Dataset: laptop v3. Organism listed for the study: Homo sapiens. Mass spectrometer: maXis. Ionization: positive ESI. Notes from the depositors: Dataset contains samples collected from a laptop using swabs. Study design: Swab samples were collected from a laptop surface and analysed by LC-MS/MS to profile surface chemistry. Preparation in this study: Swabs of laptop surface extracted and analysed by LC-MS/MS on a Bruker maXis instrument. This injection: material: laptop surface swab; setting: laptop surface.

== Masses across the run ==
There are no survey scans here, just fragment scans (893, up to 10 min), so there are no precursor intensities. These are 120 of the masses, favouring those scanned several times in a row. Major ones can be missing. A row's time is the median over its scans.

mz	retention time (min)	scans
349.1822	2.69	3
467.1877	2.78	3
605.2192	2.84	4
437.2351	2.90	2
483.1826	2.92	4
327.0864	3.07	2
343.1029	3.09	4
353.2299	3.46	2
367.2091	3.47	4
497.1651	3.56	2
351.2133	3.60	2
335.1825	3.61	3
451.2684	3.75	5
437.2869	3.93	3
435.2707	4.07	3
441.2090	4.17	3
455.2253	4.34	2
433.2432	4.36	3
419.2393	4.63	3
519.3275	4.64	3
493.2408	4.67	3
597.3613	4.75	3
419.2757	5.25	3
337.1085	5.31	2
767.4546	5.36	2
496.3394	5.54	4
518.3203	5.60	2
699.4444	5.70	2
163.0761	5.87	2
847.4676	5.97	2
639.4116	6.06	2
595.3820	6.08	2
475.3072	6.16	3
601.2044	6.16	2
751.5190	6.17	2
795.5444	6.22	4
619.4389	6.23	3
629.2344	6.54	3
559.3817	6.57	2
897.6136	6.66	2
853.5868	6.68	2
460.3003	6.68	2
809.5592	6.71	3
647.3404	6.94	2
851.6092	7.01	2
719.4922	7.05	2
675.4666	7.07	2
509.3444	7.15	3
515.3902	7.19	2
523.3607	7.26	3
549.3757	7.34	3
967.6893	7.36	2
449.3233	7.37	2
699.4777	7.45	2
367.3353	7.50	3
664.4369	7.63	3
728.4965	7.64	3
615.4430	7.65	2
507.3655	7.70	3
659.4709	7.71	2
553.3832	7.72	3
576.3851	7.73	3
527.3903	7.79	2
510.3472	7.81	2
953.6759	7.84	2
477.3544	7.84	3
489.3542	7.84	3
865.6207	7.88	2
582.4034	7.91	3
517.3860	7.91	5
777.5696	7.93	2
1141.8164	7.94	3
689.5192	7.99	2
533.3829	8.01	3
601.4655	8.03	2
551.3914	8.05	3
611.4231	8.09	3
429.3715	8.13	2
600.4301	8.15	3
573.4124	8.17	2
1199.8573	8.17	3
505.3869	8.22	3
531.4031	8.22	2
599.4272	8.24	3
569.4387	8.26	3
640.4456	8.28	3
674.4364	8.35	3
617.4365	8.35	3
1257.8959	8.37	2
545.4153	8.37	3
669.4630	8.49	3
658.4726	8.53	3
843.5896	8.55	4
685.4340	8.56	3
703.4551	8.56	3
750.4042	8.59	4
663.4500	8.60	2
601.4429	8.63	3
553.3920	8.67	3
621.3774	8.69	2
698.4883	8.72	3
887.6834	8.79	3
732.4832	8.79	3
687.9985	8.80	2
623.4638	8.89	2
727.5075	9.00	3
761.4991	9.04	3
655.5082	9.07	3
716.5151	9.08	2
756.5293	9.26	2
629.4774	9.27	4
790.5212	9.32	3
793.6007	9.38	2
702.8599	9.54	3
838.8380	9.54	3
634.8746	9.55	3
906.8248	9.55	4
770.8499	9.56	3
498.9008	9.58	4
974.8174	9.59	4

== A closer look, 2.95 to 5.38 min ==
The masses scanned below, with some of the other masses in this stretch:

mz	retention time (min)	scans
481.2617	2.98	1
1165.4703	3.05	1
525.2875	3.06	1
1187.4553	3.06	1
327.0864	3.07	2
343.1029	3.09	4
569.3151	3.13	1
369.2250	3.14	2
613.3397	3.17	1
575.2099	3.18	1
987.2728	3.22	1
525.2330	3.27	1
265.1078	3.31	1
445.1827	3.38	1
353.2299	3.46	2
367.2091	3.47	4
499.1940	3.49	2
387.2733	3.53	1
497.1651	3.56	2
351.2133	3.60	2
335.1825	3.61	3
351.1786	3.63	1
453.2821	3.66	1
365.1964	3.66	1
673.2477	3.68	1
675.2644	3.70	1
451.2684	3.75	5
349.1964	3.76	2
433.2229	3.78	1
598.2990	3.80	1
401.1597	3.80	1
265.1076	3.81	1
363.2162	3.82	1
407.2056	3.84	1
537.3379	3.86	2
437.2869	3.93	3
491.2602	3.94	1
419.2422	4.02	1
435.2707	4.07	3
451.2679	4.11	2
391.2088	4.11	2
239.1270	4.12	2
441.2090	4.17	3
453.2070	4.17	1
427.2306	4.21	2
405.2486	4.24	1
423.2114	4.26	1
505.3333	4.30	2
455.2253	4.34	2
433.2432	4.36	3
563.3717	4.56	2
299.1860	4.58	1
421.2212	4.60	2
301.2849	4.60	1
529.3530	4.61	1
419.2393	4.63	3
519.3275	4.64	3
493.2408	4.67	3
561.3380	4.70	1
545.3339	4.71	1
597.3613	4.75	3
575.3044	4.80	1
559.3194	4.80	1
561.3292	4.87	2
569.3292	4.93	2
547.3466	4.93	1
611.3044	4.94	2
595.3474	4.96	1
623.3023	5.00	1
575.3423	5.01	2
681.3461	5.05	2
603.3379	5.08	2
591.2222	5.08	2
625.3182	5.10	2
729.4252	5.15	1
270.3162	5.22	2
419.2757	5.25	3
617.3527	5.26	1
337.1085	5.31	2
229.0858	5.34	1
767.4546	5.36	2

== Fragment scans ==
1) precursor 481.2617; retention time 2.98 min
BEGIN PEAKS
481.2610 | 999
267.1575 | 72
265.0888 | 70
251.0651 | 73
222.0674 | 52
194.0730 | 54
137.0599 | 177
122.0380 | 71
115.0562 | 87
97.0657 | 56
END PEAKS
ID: Fragments with one fitting formula: 97.0657 C6H9O+.

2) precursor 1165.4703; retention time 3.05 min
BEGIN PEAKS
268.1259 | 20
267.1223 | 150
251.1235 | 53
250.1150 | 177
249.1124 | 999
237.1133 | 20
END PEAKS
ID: Ion formula C56H77O26+; adduct and structure open. (p = 1.00). Likely class: Lignan glycosides.
Assigned peaks:
- m/z 249.1124 C14H17O4+
- m/z 267.1223 C14H19O5+

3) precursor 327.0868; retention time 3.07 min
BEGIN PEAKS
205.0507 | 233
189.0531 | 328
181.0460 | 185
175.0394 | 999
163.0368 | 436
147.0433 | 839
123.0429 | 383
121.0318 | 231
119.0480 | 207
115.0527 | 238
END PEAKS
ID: Ion formula C18H15O6+; adduct and structure open. This scan alone may not settle the call.

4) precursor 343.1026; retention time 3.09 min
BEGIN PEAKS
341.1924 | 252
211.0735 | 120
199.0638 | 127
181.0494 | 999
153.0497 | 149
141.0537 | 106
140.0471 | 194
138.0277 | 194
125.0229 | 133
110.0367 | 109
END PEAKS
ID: Best ion formula, uncertain: C15H19O9+. (p = 0.84).
Assigned peaks:
- m/z 110.0367 C6H6O2+•
- m/z 125.0229 C6H5O3+
- m/z 140.0471 C7H8O3+•
- m/z 141.0537 C7H9O3+
- m/z 181.0494 C9H9O4+

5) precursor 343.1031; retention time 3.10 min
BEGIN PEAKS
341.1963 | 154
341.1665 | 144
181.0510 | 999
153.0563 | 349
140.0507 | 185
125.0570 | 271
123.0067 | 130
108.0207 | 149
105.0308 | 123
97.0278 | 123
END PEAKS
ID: Best ion formula, uncertain: C15H19O9+. This scan alone may not settle the call.

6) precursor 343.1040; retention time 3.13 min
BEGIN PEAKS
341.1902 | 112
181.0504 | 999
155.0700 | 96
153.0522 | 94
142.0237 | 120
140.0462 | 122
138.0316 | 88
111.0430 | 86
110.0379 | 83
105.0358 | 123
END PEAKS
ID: Best ion formula, uncertain: C15H19O9+. (p = 0.58).
Assigned peaks:
- m/z 111.0430 C6H7O2+
- m/z 140.0462 C7H8O3+•
- m/z 155.0700 C8H11O3+
- m/z 181.0504 C9H9O4+

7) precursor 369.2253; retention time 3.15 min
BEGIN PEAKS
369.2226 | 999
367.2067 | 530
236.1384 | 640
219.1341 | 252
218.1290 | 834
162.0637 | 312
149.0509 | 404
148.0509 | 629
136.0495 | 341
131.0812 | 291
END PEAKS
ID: Fragments with one fitting formula: 131.0812 C5H11N2O2+.

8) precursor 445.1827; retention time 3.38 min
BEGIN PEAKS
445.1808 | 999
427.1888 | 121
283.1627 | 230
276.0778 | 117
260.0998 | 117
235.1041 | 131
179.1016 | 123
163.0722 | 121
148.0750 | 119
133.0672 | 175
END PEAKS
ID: Best ion formula, uncertain: C22H30NaO8+. This ion alone may not settle the call.

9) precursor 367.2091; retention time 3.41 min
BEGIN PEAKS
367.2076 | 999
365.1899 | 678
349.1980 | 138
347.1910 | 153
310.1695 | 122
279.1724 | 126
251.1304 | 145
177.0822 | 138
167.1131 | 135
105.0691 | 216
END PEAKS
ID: Best ion formula, uncertain: C18H32NaO6+.

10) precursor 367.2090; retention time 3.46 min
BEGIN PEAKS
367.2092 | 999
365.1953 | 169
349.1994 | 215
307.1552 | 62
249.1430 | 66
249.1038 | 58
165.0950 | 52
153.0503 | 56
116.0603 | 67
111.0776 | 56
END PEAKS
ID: Best ion formula, uncertain: C18H32NaO6+.

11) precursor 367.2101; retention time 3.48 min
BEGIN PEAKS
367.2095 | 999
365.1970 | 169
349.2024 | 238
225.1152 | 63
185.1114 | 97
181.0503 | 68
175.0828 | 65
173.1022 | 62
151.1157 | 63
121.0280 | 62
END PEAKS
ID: Best ion formula, uncertain: C18H32NaO6+. This scan alone may not settle the call.

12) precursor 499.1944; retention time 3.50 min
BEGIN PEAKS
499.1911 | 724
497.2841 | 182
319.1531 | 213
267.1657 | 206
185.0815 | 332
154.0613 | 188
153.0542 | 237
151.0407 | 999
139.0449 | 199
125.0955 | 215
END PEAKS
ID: Best ion formula, uncertain: C25H32NaO9+. This ion alone may not settle the call.

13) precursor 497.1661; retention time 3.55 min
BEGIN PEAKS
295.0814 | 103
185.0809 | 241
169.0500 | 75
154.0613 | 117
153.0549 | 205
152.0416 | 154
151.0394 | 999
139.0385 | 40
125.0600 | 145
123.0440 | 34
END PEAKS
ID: Tentatively COc1cc(C(=O)OCC2OC(Oc3cc(OC)c(OC)c(OC)c3)C(O)C(O)C2O)ccc1O or a related isomer (C23H28O12, [M+H]+). (p = 0.51).
Assigned peaks:
- m/z 125.0600 C7H9O2+
- m/z 151.0394 C8H7O3+
- m/z 153.0549 C8H9O3+
- m/z 169.0500 C8H9O4+
- m/z 185.0809 C9H13O4+
- m/z 295.0814 C14H15O7+

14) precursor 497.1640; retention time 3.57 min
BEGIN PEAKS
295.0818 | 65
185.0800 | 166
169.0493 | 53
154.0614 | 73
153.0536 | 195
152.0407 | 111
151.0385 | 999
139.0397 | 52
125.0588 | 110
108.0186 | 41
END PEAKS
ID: Ion C23H29O12+, likely [M+H]+ of C23H28O12; structure open. (p = 0.94).
Structure candidates for C23H28O12 [M+H]+, most likely first:
- COc1cc(C(=O)OCC2OC(Oc3cc(OC)c(OC)c(OC)c3)C(O)C(O)C2O)ccc1O: 52%
- other: 48%
Assigned peaks:
- m/z 125.0588 C7H9O2+
- m/z 139.0397 C7H7O3+
- m/z 151.0385 C8H7O3+
- m/z 153.0536 C8H9O3+
- m/z 169.0493 C8H9O4+
- m/z 185.0800 C9H13O4+
- m/z 295.0818 C14H15O7+

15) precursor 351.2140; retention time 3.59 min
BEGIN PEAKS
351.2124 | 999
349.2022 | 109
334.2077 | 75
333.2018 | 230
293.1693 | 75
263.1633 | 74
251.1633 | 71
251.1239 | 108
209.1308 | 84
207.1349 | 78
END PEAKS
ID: Neutral losses: H2O to 333.2018.

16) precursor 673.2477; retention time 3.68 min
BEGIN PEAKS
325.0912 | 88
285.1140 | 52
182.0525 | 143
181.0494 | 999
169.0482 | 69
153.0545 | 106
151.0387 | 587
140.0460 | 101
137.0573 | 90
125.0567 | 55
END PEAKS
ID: Ion C34H41O14+, likely [M+H]+ of C34H40O14; structure open. (p = 0.91).
Assigned peaks:
- m/z 140.0460 C7H8O3+•
- m/z 151.0387 C8H7O3+
- m/z 153.0545 C8H9O3+
- m/z 181.0494 C9H9O4+
- m/z 325.0912 C15H17O8+

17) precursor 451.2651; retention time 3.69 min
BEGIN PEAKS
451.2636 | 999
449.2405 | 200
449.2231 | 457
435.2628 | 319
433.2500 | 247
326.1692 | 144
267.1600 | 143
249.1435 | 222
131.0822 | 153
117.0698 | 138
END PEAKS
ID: Fragments with one fitting formula: 117.0698 C9H9+.

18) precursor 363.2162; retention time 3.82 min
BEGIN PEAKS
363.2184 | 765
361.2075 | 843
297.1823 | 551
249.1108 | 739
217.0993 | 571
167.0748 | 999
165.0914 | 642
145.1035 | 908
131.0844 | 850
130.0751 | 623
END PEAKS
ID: Best ion formula, uncertain: C21H31O5+. This spectrum alone may not be enough to confirm it. Some main peaks are unassigned, so the spectrum may be mixed.

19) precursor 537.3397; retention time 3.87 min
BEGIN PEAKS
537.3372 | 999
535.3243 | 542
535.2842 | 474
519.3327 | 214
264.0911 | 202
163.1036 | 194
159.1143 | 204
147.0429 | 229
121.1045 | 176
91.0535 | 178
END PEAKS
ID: Best ion formula, uncertain: C28H50NaO8+.

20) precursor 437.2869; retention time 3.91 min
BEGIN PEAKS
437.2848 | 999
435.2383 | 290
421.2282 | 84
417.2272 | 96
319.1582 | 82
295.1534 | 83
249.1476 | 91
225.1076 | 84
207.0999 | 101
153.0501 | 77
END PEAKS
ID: Unknown.

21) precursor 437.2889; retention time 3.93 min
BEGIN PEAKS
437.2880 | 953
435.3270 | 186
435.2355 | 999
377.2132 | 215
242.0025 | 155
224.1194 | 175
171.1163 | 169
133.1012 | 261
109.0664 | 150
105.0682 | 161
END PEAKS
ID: Fragments with one fitting formula: 171.1163 C13H15+, 133.1012 C10H13+.

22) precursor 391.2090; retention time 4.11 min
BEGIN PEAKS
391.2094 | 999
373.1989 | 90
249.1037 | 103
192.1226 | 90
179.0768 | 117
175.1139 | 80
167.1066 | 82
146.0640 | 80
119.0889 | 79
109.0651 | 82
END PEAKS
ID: Best ion formula, uncertain: C20H32NaO6+. This scan alone may not settle the call.

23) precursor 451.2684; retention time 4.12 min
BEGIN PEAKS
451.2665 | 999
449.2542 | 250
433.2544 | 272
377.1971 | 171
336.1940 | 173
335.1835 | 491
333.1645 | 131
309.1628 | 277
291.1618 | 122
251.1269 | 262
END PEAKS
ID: Formula candidates: C24H36N4NaO3+, score 0.08.

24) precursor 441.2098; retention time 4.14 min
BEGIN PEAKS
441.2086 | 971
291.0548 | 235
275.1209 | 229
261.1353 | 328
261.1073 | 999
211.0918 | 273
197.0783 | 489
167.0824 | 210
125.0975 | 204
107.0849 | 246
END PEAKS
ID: Best ion formula, uncertain: C20H34NaO9+. This ion alone may not settle the call.

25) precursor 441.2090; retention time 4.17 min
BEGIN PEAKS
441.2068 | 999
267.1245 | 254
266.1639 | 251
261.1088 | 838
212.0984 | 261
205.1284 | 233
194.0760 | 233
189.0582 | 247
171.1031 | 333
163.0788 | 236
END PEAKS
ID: Best ion formula, uncertain: C20H34NaO9+. This ion alone may not settle the call.

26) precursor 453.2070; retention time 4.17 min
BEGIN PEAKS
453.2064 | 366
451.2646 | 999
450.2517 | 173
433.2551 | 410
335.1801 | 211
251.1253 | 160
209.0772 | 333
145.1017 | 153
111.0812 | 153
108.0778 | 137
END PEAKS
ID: Fragments with one fitting formula: 145.1017 C11H13+, 111.0812 C7H11O+.

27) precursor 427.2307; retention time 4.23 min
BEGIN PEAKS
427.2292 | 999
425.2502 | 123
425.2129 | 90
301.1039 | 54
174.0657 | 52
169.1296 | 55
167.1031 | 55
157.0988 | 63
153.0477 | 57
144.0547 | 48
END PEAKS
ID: Ion formula C20H36NaO8+; adduct and structure open. This ion alone may not settle the call.

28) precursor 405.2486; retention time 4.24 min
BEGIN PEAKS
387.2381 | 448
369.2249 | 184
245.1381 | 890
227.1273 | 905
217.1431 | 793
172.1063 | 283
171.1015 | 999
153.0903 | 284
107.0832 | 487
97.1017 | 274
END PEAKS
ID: Ion C20H37O8+, likely [M+H]+ of C20H36O8; structure open. (p = 0.93).
Assigned peaks:
- m/z 97.1017 C7H13+
- m/z 153.0903 C9H13O2+
- m/z 171.1015 C9H15O3+
- m/z 217.1431 C11H21O4+
- m/z 227.1273 C12H19O4+
- m/z 245.1381 C12H21O5+
- m/z 369.2249 C20H33O6+
- m/z 387.2381 C20H35O7+

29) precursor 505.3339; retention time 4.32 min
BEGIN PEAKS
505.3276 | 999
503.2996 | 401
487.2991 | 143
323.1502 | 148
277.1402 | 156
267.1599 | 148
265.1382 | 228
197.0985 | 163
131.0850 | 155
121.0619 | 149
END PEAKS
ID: Fragments with one fitting formula: 131.0850 C10H11+.

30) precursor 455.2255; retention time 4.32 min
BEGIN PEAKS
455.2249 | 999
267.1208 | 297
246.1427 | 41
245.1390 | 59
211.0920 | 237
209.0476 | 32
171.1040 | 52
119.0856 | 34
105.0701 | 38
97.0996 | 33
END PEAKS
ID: Best ion formula, uncertain: C21H36NaO9+. This scan alone may not settle the call. (p = 0.82).
Assigned peaks:
- m/z 105.0701 C8H9+
- m/z 119.0856 C9H11+
- m/z 245.1390 C12H21O5+
- m/z 455.2249 precursor

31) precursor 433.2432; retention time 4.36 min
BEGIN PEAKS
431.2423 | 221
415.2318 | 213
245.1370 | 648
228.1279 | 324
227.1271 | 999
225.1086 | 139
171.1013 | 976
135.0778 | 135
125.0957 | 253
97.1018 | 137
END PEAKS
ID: Best ion formula, uncertain: C21H37O9+.
Assigned peaks:
- m/z 97.1018 C7H13+
- m/z 125.0957 C8H13O+
- m/z 171.1013 C9H15O3+
- m/z 227.1271 C12H19O4+
- m/z 245.1370 C12H21O5+
- m/z 415.2318 C21H35O8+

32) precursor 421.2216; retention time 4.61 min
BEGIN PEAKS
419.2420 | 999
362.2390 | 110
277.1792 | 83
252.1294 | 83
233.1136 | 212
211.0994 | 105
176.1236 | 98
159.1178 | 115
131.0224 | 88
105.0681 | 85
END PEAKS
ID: Unknown.

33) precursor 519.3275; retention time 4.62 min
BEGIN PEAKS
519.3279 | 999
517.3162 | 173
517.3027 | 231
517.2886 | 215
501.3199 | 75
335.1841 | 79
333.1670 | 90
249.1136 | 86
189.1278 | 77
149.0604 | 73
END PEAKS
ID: Best ion formula, uncertain: C28H48NaO7+. This scan alone may not settle the call.

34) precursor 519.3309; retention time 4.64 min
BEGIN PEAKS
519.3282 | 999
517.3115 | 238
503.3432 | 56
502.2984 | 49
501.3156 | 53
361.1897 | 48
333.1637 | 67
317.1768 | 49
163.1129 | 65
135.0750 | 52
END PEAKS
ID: Best ion formula, uncertain: C28H48NaO7+. This scan alone may not settle the call.

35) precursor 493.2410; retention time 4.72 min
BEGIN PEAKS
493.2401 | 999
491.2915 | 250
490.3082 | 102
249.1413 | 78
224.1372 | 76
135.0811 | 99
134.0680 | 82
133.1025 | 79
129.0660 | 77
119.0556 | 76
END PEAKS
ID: Fragments with one fitting formula: 135.0811 C9H11O+.

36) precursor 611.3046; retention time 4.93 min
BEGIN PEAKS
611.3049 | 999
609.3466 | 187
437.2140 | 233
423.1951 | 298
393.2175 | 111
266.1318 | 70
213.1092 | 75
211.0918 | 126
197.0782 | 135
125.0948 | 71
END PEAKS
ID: Ion formula C29H48NaO12+; adduct and structure open. This scan alone may not settle the call.

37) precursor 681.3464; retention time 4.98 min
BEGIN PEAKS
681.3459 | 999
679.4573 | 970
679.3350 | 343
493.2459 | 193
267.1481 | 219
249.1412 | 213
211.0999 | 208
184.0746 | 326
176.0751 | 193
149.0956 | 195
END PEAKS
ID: No confident match or formula.

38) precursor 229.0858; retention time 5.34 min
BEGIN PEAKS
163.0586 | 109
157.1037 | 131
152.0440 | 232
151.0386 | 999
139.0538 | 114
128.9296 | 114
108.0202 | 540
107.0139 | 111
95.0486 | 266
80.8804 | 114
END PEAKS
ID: Tentatively oxybenzone, COc1ccc(C(=O)c2ccccc2)c(O)c1 or a related isomer (C14H12O3, [M+H]+). (p = 0.55). Likely class: Benzene and substituted derivatives.
Structure candidates for C14H12O3 [M+H]+, most likely first:
- oxybenzone, COc1ccc(C(=O)c2ccccc2)c(O)c1: 34%
- other: 66%
Assigned peaks:
- m/z 95.0486 C6H7O+
- m/z 108.0202 C6H4O2+•
- m/z 139.0538 C11H7+
- m/z 151.0386 C8H7O3+

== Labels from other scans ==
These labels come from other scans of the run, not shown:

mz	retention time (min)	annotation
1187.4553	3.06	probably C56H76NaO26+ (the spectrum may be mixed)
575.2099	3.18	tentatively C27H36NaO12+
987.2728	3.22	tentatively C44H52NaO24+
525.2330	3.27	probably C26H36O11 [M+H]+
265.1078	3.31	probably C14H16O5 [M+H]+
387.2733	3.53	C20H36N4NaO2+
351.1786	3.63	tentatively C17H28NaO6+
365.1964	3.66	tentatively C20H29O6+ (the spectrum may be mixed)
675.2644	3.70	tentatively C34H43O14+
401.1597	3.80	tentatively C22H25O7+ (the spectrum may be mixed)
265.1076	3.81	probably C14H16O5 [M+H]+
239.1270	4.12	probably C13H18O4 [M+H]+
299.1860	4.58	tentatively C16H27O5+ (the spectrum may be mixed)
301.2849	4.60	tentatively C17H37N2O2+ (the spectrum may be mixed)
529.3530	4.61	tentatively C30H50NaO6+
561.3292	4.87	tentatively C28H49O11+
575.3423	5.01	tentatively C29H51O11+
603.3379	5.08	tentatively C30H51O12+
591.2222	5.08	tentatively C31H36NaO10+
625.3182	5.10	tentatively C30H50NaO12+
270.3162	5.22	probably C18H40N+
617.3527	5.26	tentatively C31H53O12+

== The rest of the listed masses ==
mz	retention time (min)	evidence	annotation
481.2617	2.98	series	probably an ethoxylated polymer, one of a series 44.026 Da apart in neutral mass
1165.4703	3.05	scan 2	C56H77O26+
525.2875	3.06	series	probably an ethoxylated polymer, one of a series 44.026 Da apart in neutral mass
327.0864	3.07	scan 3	probably C18H15O6+
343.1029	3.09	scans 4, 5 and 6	tentatively C15H19O9+
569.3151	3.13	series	probably an ethoxylated polymer, one of a series 44.026 Da apart in neutral mass
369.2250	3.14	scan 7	unassigned
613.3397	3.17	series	probably an ethoxylated polymer, one of a series 44.026 Da apart in neutral mass
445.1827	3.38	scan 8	tentatively C22H30NaO8+
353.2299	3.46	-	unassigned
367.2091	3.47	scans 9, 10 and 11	tentatively C18H32NaO6+
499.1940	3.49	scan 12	tentatively C25H32NaO9+
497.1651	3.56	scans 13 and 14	tentatively COc1cc(C(=O)OCC2OC(Oc3cc(OC)c(OC)c(OC)c3)C(O)C(O)C2O)ccc1O or an isomer, C23H28O12 [M+H]+
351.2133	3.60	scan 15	unassigned
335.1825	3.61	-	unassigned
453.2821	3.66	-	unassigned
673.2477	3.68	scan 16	probably C34H40O14 [M+H]+
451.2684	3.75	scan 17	unassigned
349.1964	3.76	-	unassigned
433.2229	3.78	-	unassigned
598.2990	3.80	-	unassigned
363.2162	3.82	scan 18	tentatively C21H31O5+ (the spectrum may be mixed)
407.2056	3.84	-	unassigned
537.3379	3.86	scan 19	tentatively C28H50NaO8+
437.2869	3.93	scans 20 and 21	unassigned
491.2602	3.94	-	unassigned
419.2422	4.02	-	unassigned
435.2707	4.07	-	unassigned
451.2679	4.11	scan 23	unassigned
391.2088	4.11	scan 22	tentatively C20H32NaO6+
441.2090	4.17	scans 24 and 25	tentatively C20H34NaO9+
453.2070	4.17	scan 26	unassigned
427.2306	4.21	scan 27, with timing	probably [M+Na]+ of the molecule that gives 405.2486 (C20H36O8)
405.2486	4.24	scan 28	probably C20H36O8 [M+H]+
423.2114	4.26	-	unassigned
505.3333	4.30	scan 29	unassigned
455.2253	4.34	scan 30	tentatively C21H36NaO9+
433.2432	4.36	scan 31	tentatively C21H37O9+
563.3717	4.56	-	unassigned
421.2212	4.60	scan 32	unassigned
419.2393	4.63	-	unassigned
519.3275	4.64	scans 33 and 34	tentatively C28H48NaO7+
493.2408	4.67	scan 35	unassigned
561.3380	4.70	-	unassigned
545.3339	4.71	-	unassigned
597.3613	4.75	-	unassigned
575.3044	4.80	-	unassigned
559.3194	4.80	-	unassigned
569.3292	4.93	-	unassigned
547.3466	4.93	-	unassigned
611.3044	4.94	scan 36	probably C29H48NaO12+
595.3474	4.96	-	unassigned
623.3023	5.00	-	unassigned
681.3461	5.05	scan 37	unassigned
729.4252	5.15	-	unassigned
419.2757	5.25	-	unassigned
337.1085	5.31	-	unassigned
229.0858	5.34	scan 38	tentatively oxybenzone or an isomer, C14H12O3 [M+H]+
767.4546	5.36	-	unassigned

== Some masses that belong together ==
- At 4.24 min, 2 masses probably come from one molecule, C20H36O8: 405.2486 [M+H]+ and 427.2306 [M+Na]+.